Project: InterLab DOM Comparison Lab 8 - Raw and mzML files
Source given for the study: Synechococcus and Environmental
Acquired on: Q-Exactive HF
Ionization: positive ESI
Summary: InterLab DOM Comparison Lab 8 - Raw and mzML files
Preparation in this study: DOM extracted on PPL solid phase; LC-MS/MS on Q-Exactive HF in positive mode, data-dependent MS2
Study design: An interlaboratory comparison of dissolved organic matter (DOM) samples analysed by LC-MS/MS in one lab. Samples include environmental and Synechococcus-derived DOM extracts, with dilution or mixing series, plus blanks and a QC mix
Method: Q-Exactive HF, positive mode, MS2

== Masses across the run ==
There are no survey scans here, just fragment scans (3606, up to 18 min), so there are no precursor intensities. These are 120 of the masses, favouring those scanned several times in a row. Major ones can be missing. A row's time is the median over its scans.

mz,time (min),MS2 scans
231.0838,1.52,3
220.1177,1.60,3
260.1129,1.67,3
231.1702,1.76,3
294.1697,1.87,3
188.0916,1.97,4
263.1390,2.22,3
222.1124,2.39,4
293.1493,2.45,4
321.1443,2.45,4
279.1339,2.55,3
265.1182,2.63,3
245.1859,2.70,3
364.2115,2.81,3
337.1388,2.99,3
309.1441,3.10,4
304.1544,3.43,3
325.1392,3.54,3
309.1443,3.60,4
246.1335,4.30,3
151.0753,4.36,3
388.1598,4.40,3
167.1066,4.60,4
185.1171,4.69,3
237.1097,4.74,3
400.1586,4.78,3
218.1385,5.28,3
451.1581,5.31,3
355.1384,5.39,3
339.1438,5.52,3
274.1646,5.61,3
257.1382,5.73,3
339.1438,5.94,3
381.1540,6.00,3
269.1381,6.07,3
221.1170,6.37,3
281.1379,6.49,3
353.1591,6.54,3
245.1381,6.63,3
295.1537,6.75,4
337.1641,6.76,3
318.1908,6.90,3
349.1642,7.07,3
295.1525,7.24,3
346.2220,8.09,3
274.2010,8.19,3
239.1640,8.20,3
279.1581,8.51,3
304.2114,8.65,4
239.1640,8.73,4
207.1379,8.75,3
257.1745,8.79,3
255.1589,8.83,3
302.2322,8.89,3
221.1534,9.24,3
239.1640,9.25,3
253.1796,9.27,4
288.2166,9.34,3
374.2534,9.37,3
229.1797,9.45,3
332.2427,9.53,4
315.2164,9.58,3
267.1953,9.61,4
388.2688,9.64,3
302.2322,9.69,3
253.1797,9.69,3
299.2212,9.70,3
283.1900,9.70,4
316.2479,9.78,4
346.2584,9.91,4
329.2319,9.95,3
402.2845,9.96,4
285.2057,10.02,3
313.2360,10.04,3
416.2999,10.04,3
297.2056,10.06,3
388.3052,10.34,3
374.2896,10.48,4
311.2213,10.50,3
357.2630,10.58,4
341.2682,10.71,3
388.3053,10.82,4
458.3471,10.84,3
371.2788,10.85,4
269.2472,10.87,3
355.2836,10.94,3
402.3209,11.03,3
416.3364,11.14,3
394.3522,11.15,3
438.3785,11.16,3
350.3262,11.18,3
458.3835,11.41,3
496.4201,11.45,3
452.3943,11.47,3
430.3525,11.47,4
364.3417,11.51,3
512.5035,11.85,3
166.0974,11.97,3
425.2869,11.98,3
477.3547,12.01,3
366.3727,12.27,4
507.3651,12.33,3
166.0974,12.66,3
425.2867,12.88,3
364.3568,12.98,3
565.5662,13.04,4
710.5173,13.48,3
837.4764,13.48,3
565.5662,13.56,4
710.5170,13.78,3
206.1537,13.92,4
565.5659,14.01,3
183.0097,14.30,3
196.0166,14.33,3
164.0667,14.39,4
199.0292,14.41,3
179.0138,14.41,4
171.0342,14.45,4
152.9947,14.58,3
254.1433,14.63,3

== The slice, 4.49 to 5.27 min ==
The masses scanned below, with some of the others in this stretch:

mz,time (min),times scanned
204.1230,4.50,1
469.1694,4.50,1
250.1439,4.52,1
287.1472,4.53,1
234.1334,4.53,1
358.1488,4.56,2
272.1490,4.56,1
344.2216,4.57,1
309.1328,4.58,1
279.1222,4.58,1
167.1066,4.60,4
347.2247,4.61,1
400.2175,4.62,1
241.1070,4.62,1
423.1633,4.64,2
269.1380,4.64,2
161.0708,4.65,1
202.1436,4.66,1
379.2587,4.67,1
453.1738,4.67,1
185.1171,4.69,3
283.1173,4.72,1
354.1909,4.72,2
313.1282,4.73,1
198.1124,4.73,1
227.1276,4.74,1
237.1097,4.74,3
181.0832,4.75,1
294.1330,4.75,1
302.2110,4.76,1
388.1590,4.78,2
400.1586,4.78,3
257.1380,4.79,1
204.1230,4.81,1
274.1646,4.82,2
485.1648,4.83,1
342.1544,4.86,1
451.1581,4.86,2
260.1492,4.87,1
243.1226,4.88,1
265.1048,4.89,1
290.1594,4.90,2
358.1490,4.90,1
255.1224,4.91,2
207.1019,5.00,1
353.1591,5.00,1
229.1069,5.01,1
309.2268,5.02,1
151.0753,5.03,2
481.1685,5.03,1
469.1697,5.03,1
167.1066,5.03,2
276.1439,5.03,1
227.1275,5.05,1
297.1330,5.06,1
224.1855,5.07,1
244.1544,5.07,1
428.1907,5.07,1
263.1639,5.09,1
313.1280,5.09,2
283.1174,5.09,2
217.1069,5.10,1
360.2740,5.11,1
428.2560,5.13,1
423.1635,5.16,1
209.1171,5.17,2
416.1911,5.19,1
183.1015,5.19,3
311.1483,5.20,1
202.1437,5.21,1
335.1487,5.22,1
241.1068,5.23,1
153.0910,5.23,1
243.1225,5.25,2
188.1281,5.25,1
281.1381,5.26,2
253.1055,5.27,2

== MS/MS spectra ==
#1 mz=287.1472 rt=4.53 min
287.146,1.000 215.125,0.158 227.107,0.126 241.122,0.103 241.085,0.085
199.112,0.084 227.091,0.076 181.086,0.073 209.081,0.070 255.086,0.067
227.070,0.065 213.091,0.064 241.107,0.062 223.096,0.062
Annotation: Mass differences fit C2H6O to 241.107. Formula: undetermined. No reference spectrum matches.

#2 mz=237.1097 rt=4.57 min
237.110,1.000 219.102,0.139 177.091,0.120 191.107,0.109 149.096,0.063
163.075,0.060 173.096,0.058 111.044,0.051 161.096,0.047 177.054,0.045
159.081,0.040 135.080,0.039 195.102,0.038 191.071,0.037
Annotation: Ion formula probably C11H18NaO4+. The call may need more than this one scan.
Peaks:
  111.044 = C6H7O2+
  135.080 = C9H11O+
  149.096 = C10H13O+
  159.081 = C11H11O+
  161.096 = C11H13O+
  163.075 = C10H11O2+
  177.091 = C11H13O2+
  195.102 = C11H15O3+
  237.110 = C11H18NaO4+ (precursor)

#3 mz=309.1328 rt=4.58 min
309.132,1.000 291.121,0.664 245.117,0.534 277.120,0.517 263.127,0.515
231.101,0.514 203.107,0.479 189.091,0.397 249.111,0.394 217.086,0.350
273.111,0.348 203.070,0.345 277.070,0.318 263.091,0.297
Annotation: C16H21O6+; most likely C16H20O6 as [M+H]+. No structure assigned.
Peaks:
  189.091 = C12H13O2+
  203.070 = C12H11O3+
  203.107 = C13H15O2+
  217.086 = C13H13O3+ (C3H8O3 lost)
  231.101 = C14H15O3+ (C2H6O3 lost)
  245.117 = C15H17O3+ (CH2O2 + H2O lost)
  263.091 = C14H15O5+ (C2H6O lost)
  309.132 = C16H21O6+ (precursor)

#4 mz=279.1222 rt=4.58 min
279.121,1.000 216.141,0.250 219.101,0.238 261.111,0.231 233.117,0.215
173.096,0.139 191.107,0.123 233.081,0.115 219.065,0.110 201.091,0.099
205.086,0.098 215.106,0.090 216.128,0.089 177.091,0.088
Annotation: Mass differences fit CH2O2 to 233.117, C2H6O to 233.081, C2H4O2 to 219.101, CH2O2 + H2O to 215.106. Small ions: 173.096 C12H13O+. Formula: undetermined. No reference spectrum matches.

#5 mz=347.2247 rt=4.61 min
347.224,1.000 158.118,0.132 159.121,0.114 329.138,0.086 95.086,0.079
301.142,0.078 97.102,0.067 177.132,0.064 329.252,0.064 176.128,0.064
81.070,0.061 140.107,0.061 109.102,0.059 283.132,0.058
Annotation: Small ions: 140.107 C8H14NO+, 109.102 C8H13+, 97.102 C7H13+, 95.086 C7H11+, 81.070 C6H9+. Formula: undetermined. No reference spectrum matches.

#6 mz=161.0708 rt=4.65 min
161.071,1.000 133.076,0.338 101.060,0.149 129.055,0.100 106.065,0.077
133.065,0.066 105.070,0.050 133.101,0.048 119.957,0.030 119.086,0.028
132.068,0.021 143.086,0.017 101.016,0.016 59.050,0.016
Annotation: C9H9N2O+; most likely C9H8N2O as [M+H]+. No structure assigned.
Peaks:
  105.070 = C8H9+ (CN2O lost)
  106.065 = C7H8N+ (C2HNO lost)
  133.076 = C8H9N2+ (CO lost)
  161.071 = C9H9N2O+ (precursor)

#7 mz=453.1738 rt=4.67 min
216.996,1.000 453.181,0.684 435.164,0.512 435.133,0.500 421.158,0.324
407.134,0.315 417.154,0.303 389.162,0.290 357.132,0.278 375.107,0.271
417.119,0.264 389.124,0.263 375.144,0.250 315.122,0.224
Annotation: Mass differences fit H2O to 435.164, 2 H2O to 417.154. Formula: undetermined. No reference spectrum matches.

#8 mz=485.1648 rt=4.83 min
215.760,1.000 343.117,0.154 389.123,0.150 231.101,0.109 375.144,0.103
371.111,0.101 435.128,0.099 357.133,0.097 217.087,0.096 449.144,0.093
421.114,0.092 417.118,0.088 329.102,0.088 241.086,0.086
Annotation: Ion formula probably C22H29O12+. Some main peaks are unassigned, so the spectrum may be mixed.

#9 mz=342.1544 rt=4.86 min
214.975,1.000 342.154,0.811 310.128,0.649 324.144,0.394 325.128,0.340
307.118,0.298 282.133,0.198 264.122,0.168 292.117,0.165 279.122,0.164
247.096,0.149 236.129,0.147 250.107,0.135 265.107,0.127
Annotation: The ion is C16H24NO7+.
Peaks:
  236.129 = C13H18NO3+
  247.096 = C14H15O4+
  250.107 = C13H16NO4+ (C3H8O3 lost)
  265.107 = C14H17O5+ (C2H7NO2 lost)
  279.122 = C15H19O5+ (CH5NO2 lost)
  307.118 = C16H19O6+ (H2O + NH3 lost)
  310.128 = C15H20NO6+ (CH4O lost)
  324.144 = C16H22NO6+ (H2O lost)
  325.128 = C16H21O7+ (NH3 lost)
  342.154 = C16H24NO7+ (precursor)

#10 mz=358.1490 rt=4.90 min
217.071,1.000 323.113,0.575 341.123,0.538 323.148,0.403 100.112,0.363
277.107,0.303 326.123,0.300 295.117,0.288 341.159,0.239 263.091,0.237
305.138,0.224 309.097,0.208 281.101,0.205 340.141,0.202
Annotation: Ion formula probably C16H24NO8+.
Peaks:
  217.071 = C9H13O6+
  263.091 = C14H15O5+
  277.107 = C15H17O5+
  295.117 = C15H19O6+ (CH5NO2 lost)
  309.097 = C15H17O7+
  323.113 = C16H19O7+ (H2O + NH3 lost)
  326.123 = C15H20NO7+ (CH4O lost)
  340.141 = C16H22NO7+ (H2O lost)
  341.123 = C16H21O8+ (NH3 lost)

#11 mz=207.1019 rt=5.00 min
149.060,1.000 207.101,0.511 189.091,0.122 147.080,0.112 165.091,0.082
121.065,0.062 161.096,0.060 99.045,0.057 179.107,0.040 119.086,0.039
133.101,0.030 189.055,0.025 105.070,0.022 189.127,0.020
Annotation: The ion is C12H15O3+.
Peaks:
  99.045 = C5H7O2+
  121.065 = C8H9O+ (C4H6O2 lost)
  147.080 = C10H11O+ (C2H4O2 lost)
  149.060 = C9H9O2+ (C3H6O lost)
  161.096 = C11H13O+ (CH2O2 lost)
  165.091 = C10H13O2+ (C2H2O lost)
  189.091 = C12H13O2+ (H2O lost)
  207.101 = C12H15O3+ (precursor)

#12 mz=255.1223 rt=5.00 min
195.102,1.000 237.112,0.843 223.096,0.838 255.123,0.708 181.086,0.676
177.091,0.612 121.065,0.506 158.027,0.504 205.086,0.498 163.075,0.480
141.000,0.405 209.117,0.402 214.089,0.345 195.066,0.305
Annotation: The ion is C13H19O5+.
Peaks:
  121.065 = C8H9O+
  163.075 = C10H11O2+ (C3H8O3 lost)
  177.091 = C11H13O2+ (C2H6O3 lost)
  181.086 = C10H13O3+ (C3H6O2 lost)
  195.066 = C10H11O4+ (C3H8O lost)
  195.102 = C11H15O3+ (C2H4O2 lost)
  205.086 = C12H13O3+
  209.117 = C12H17O3+ (CH2O2 lost)
  223.096 = C12H15O4+ (CH4O lost)
  237.112 = C13H17O4+ (H2O lost)
  255.123 = C13H19O5+ (precursor)

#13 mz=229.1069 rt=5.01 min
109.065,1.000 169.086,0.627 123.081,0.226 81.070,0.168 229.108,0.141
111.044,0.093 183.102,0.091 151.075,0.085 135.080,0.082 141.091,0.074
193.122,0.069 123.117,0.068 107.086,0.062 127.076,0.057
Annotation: C11H17O5+; most likely C11H16O5 as [M+H]+. No structure assigned.
Peaks:
  81.070 = C6H9+
  107.086 = C8H11+
  109.065 = C7H9O+
  111.044 = C6H7O2+
  123.081 = C8H11O+
  123.117 = C9H15+
  127.076 = C7H11O2+
  135.080 = C9H11O+ (C2H6O4 lost)
  141.091 = C8H13O2+ (C3H4O3 lost)
  151.075 = C9H11O2+ (C2H6O3 lost)
  169.086 = C9H13O3+ (C2H4O2 lost)
  183.102 = C10H15O3+ (CH2O2 lost)
  229.108 = C11H17O5+ (precursor)

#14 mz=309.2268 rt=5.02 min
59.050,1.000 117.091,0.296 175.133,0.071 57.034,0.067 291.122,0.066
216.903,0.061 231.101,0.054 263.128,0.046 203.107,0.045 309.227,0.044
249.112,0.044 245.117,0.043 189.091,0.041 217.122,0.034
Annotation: C15H33O6+; most likely C15H32O6 as [M+H]+. No structure assigned. This scan alone may not settle the call.
Peaks:
  57.034 = C3H5O+
  59.050 = C3H7O+
  117.091 = C6H13O2+
  175.133 = C9H19O3+
  309.227 = C15H33O6+ (precursor)

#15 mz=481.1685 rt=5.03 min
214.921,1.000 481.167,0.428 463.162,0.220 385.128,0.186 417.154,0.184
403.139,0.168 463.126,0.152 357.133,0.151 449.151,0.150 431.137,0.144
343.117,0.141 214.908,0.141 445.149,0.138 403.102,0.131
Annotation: Mass differences fit 2 H2O to 445.149, CH2O2 + H2O to 417.154. Formula: undetermined. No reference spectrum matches.

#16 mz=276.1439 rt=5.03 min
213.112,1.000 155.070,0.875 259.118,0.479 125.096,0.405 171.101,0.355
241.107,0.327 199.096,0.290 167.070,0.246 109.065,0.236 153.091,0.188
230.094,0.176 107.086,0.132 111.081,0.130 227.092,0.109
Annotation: The ion is C12H22NO6+.
Peaks:
  107.086 = C8H11+
  109.065 = C7H9O+
  111.081 = C7H11O+
  125.096 = C8H13O+
  153.091 = C9H13O2+
  155.070 = C8H11O3+
  167.070 = C9H11O3+
  171.101 = C9H15O3+
  199.096 = C10H15O4+ (C2H7NO2 lost)
  213.112 = C11H17O4+ (CH5NO2 lost)
  227.092 = C11H15O5+
  241.107 = C12H17O5+ (H2O + NH3 lost)
  259.118 = C12H19O6+ (NH3 lost)

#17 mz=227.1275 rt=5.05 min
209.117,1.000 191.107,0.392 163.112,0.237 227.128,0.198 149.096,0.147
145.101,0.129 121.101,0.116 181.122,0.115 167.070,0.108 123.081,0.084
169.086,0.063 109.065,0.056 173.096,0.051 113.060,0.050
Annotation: The ion is C12H19O4+.
Peaks:
  109.065 = C7H9O+
  113.060 = C6H9O2+
  121.101 = C9H13+
  123.081 = C8H11O+
  145.101 = C11H13+
  149.096 = C10H13O+ (C2H6O3 lost)
  163.112 = C11H15O+ (CH2O2 + H2O lost)
  167.070 = C9H11O3+ (C3H8O lost)
  169.086 = C9H13O3+ (C3H6O lost)
  173.096 = C12H13O+ (3 H2O lost)
  181.122 = C11H17O2+ (CH2O2 lost)
  191.107 = C12H15O2+ (2 H2O lost)
  209.117 = C12H17O3+ (H2O lost)
  227.128 = C12H19O4+ (precursor)

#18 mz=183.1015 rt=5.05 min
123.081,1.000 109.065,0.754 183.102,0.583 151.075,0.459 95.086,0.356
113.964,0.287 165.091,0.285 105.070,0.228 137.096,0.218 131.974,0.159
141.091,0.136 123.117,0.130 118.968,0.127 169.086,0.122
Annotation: The ion is C10H15O3+.
Peaks:
  95.086 = C7H11+ (C3H4O3 lost)
  105.070 = C8H9+ (C2H6O3 lost)
  109.065 = C7H9O+ (C3H6O2 lost)
  123.081 = C8H11O+ (C2H4O2 lost)
  137.096 = C9H13O+ (CH2O2 lost)
  141.091 = C8H13O2+ (C2H2O lost)
  151.075 = C9H11O2+ (CH4O lost)
  165.091 = C10H13O2+ (H2O lost)
  169.086 = C9H13O3+ (CH2 lost)
  183.102 = C10H15O3+ (precursor)

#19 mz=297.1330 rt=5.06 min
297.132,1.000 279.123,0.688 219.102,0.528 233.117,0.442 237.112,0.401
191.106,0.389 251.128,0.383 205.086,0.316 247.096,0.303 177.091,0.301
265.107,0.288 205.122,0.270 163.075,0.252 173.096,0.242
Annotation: Mass differences fit H2O to 279.123, CH2O2 to 251.128, C2H4O2 to 237.112, CH2O2 + H2O to 233.117. Small ions: 173.096 C12H13O+. Formula: undetermined. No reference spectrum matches.

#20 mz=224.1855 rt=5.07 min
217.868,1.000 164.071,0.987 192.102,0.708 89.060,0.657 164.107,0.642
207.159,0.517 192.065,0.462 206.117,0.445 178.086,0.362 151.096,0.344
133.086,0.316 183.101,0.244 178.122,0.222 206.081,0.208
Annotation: Ion formula probably C10H26NO4+.

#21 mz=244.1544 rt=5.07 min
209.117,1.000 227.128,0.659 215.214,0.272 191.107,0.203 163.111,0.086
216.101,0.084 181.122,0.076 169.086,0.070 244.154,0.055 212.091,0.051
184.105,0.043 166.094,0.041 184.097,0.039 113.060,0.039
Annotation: C12H22NO4+; most likely C12H18O4 as [M+NH4]+. No structure assigned.
Peaks:
  163.111 = C11H15O+
  169.086 = C9H13O3+ (C3H9NO lost)
  181.122 = C11H17O2+ (CH5NO2 lost)
  191.107 = C12H15O2+ (2 H2O + NH3 lost)
  209.117 = C12H17O3+ (H2O + NH3 lost)
  227.128 = C12H19O4+ (NH3 lost)
  244.154 = C12H22NO4+ (precursor)

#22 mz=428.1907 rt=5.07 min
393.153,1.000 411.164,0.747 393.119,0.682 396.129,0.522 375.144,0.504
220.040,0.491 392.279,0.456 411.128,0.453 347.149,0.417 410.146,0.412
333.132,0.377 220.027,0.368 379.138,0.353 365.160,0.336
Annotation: Ion formula probably C20H30NO9+.

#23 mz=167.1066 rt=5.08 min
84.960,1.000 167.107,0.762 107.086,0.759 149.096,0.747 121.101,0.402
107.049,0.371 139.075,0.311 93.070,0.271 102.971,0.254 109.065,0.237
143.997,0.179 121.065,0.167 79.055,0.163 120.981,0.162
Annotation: The ion is C10H15O2+.
Peaks:
  79.055 = C6H7+ (C4H8O2 lost)
  93.070 = C7H9+ (C3H6O2 lost)
  107.049 = C7H7O+ (C3H8O lost)
  107.086 = C8H11+ (C2H4O2 lost)
  109.065 = C7H9O+ (C3H6O lost)
  121.065 = C8H9O+ (C2H6O lost)
  121.101 = C9H13+ (CH2O2 lost)
  139.075 = C8H11O2+ (C2H4 lost)
  149.096 = C10H13O+ (H2O lost)
  167.107 = C10H15O2+ (precursor)

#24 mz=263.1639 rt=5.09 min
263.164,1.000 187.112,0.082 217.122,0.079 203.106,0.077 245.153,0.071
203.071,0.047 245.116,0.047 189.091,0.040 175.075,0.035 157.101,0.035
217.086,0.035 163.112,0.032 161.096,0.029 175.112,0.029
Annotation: The ion is C16H23O3+.
Chance of each structure for C16H22O3 [M+H]+:
  Cc1c2c(c(CC(C)O)c3c1OC(C)C3)OC(C)C2, p=0.11
  Michelenolide, C=C1C(=O)CC2C1CCC1(C)OC1CCC1(C)OC21, p=0.09
  other, p=0.80
Peaks:
  157.101 = C12H13+
  161.096 = C11H13O+
  163.112 = C11H15O+
  175.075 = C11H11O2+ (C5H12O lost)
  175.112 = C12H15O+ (C4H8O2 lost)
  187.112 = C13H15O+ (C3H8O2 lost)
  189.091 = C12H13O2+ (C4H10O lost)
  203.106 = C13H15O2+ (C3H8O lost)
  217.122 = C14H17O2+ (C2H6O lost)
  245.153 = C16H21O2+ (H2O lost)
  263.164 = C16H23O3+ (precursor)

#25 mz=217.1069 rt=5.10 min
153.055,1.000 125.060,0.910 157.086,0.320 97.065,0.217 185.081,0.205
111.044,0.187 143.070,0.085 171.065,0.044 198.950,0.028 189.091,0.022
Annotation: C10H17O5+; most likely C10H16O5 as [M+H]+. No structure assigned.
Chance of each structure for C10H16O5 [M+H]+:
  dimethyl 4-oxooctanedioate, COC(=O)CCCC(=O)CCC(=O)OC, p=0.06
  dimethyl 3-acetylhexanedioate, COC(=O)CCC(CC(=O)OC)C(C)=O, p=0.04
  other, p=0.90
Peaks:
  97.065 = C6H9O+
  111.044 = C6H7O2+
  125.060 = C7H9O2+ (C3H8O3 lost)
  143.070 = C7H11O3+ (C3H6O2 lost)
  153.055 = C8H9O3+
  157.086 = C8H13O3+ (C2H4O2 lost)
  171.065 = C8H11O4+ (C2H6O lost)
  185.081 = C9H13O4+ (CH4O lost)

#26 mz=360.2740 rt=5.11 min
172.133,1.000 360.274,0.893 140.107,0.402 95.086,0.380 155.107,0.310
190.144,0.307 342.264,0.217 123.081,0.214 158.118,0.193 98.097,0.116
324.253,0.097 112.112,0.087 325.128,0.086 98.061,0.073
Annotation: C19H38NO5+; most likely C19H37NO5 as [M+H]+. No structure assigned.
Peaks:
  95.086 = C7H11+
  98.061 = C5H8NO+
  98.097 = C6H12N+
  112.112 = C7H14N+
  123.081 = C8H11O+
  140.107 = C8H14NO+
  155.107 = C9H15O2+
  158.118 = C8H16NO2+
  172.133 = C9H18NO2+
  190.144 = C9H20NO3+
  342.264 = C19H36NO4+ (H2O lost)
  360.274 = C19H38NO5+ (precursor)

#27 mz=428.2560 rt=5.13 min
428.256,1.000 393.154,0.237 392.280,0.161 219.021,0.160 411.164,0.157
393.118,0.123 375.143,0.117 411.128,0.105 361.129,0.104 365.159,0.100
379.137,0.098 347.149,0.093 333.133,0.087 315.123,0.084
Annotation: Mass differences fit HCl to 392.280. Formula: undetermined. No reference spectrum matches.

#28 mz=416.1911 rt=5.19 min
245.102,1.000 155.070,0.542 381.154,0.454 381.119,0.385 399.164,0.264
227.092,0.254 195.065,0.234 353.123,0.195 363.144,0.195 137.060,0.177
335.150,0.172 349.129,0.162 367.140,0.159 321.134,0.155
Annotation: C19H30NO9+; most likely C19H26O9 as [M+NH4]+. No structure assigned.
Peaks:
  137.060 = C8H9O2+
  155.070 = C8H11O3+
  195.065 = C10H11O4+
  227.092 = C11H15O5+
  245.102 = C11H17O6+
  321.134 = C17H21O6+
  335.150 = C18H23O6+
  349.129 = C18H21O7+
  353.123 = C17H21O8+
  363.144 = C19H23O7+ (2 H2O + NH3 lost)
  367.140 = C18H23O8+
  381.154 = C19H25O8+ (H2O + NH3 lost)

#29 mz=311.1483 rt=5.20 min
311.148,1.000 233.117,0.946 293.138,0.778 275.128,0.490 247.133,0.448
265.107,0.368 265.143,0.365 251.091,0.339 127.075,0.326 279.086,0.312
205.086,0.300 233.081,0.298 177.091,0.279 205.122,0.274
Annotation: C16H23O6+; most likely C16H22O6 as [M+H]+. No structure assigned.
Peaks:
  127.075 = C7H11O2+
  177.091 = C11H13O2+
  205.086 = C12H13O3+
  205.122 = C13H17O2+
  233.081 = C13H13O4+
  233.117 = C14H17O3+ (C2H6O3 lost)
  247.133 = C15H19O3+ (CH2O2 + H2O lost)
  251.091 = C13H15O5+ (C3H8O lost)
  265.107 = C14H17O5+ (C2H6O lost)
  265.143 = C15H21O4+ (CH2O2 lost)
  275.128 = C16H19O4+ (2 H2O lost)
  311.148 = C16H23O6+ (precursor)

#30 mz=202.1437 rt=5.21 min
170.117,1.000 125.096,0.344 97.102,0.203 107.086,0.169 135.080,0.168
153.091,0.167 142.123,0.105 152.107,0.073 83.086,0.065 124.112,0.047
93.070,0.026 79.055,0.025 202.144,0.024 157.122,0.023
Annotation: C10H20NO3+; most likely C10H19NO3 as [M+H]+. No structure assigned. Class: Fatty Acyls.
Chance of each structure for C10H19NO3 [M+H]+:
  methyl 9-amino-9-oxononanoate, COC(=O)CCCCCCCC(N)=O, p=0.42
  10-amino-10-oxodecanoic acid, NC(=O)CCCCCCCCC(=O)O, p=0.03
  8-amino-3,6-dimethyl-8-oxooctanoic acid, CC(CCC(C)CC(=O)O)CC(N)=O, p=0.03
  other, p=0.52
Peaks:
  83.086 = C6H11+
  97.102 = C7H13+
  107.086 = C8H11+
  124.112 = C8H14N+ (C2H6O3 lost)
  125.096 = C8H13O+ (C2H7NO2 lost)
  135.080 = C9H11O+
  142.123 = C8H16NO+ (C2H4O2 lost)
  152.107 = C9H14NO+
  153.091 = C9H13O2+
  170.117 = C9H16NO2+ (CH4O lost)
  202.144 = C10H20NO3+ (precursor)

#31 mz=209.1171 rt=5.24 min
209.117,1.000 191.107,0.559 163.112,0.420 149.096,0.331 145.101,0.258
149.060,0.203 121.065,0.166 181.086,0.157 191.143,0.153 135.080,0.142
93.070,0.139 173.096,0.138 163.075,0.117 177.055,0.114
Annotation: The ion is C12H17O3+.
Peaks:
  93.070 = C7H9+
  121.065 = C8H9O+ (C4H8O2 lost)
  135.080 = C9H11O+ (C3H6O2 lost)
  145.101 = C11H13+ (CH2O2 + H2O lost)
  149.060 = C9H9O2+ (C3H8O lost)
  149.096 = C10H13O+ (C2H4O2 lost)
  163.075 = C10H11O2+ (C2H6O lost)
  163.112 = C11H15O+ (CH2O2 lost)
  173.096 = C12H13O+ (2 H2O lost)
  181.086 = C10H13O3+ (C2H4 lost)
  191.107 = C12H15O2+ (H2O lost)
  209.117 = C12H17O3+ (precursor)

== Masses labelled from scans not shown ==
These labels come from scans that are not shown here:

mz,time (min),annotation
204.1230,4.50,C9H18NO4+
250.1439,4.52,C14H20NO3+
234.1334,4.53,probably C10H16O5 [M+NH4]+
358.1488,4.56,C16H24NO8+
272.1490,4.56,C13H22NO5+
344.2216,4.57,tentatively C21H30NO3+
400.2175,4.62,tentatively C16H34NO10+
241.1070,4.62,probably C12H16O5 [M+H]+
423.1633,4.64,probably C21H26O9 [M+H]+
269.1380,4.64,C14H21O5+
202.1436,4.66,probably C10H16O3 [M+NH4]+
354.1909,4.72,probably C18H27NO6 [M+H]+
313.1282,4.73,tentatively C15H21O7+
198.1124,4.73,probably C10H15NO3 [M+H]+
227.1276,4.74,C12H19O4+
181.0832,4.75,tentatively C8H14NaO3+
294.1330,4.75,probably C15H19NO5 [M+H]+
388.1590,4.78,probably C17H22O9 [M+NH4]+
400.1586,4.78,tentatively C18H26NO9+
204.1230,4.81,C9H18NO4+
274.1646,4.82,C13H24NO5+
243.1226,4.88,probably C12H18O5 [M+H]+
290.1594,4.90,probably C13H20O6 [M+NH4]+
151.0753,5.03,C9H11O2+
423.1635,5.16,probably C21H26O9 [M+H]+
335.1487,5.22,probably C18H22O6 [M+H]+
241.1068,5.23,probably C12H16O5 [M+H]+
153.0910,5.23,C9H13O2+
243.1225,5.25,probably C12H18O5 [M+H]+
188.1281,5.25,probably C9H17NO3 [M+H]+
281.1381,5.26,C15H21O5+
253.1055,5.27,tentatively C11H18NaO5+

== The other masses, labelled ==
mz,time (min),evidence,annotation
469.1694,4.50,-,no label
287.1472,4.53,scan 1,no label
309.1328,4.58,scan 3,probably C16H20O6 [M+H]+
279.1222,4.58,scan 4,no label
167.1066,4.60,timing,probably [M+H-H2O]+ of the molecule that gives 202.1436 (C10H16O3)
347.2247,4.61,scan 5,no label
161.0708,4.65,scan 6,probably C9H8N2O [M+H]+
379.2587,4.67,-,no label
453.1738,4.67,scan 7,no label
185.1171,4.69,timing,probably [M+H]+ of the molecule that gives 202.1436 (C10H16O3)
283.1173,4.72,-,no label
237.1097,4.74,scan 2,tentatively C11H18NaO4+
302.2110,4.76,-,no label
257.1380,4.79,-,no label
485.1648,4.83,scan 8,tentatively C22H29O12+ (the spectrum may be mixed)
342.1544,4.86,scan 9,C16H24NO7+
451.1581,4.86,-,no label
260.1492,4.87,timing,probably [M+NH4]+ of the molecule that gives 243.1226 (C12H18O5)
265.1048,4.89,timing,probably [M+Na]+ of the molecule that gives 243.1226 (C12H18O5)
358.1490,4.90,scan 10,tentatively C16H24NO8+
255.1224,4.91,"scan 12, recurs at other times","C13H19O5+ (perhaps background, or a peak's tail)"
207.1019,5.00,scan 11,C12H15O3+
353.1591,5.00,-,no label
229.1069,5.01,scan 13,probably C11H16O5 [M+H]+
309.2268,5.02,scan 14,probably C15H32O6 [M+H]+
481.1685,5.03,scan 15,no label
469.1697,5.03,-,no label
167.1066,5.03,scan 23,C10H15O2+
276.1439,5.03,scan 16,C12H22NO6+
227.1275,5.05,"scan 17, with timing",probably [M+H]+ of the molecule that gives 244.1544 (C12H18O4)
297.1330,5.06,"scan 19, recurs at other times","no label (perhaps background, or a peak's tail)"
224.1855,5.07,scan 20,tentatively C10H26NO4+
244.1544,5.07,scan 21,probably C12H18O4 [M+NH4]+
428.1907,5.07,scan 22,tentatively C20H30NO9+
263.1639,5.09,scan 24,C16H23O3+
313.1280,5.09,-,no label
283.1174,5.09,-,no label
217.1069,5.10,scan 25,probably C10H16O5 [M+H]+
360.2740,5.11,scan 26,probably C19H37NO5 [M+H]+
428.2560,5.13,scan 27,no label
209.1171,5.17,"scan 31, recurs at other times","C12H17O3+ (perhaps background, or a peak's tail)"
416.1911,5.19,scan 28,probably C19H26O9 [M+NH4]+
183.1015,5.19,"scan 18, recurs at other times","C10H15O3+ (perhaps background, or a peak's tail)"
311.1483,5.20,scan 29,probably C16H22O6 [M+H]+
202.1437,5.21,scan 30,probably C10H19NO3 [M+H]+

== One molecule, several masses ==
- At 4.66 min, 3 masses probably come from one molecule, C10H16O3: 202.1436 [M+NH4]+, 185.1171 [M+H]+ and 167.1066 [M+H-H2O]+.
- At 4.88 min, 3 masses probably come from one molecule, C12H18O5: 243.1226 [M+H]+, 265.1048 [M+Na]+ and 260.1492 [M+NH4]+.
- At 5.07 min, 2 masses probably come from one molecule, C12H18O4: 244.1544 [M+NH4]+ and 227.1275 [M+H]+.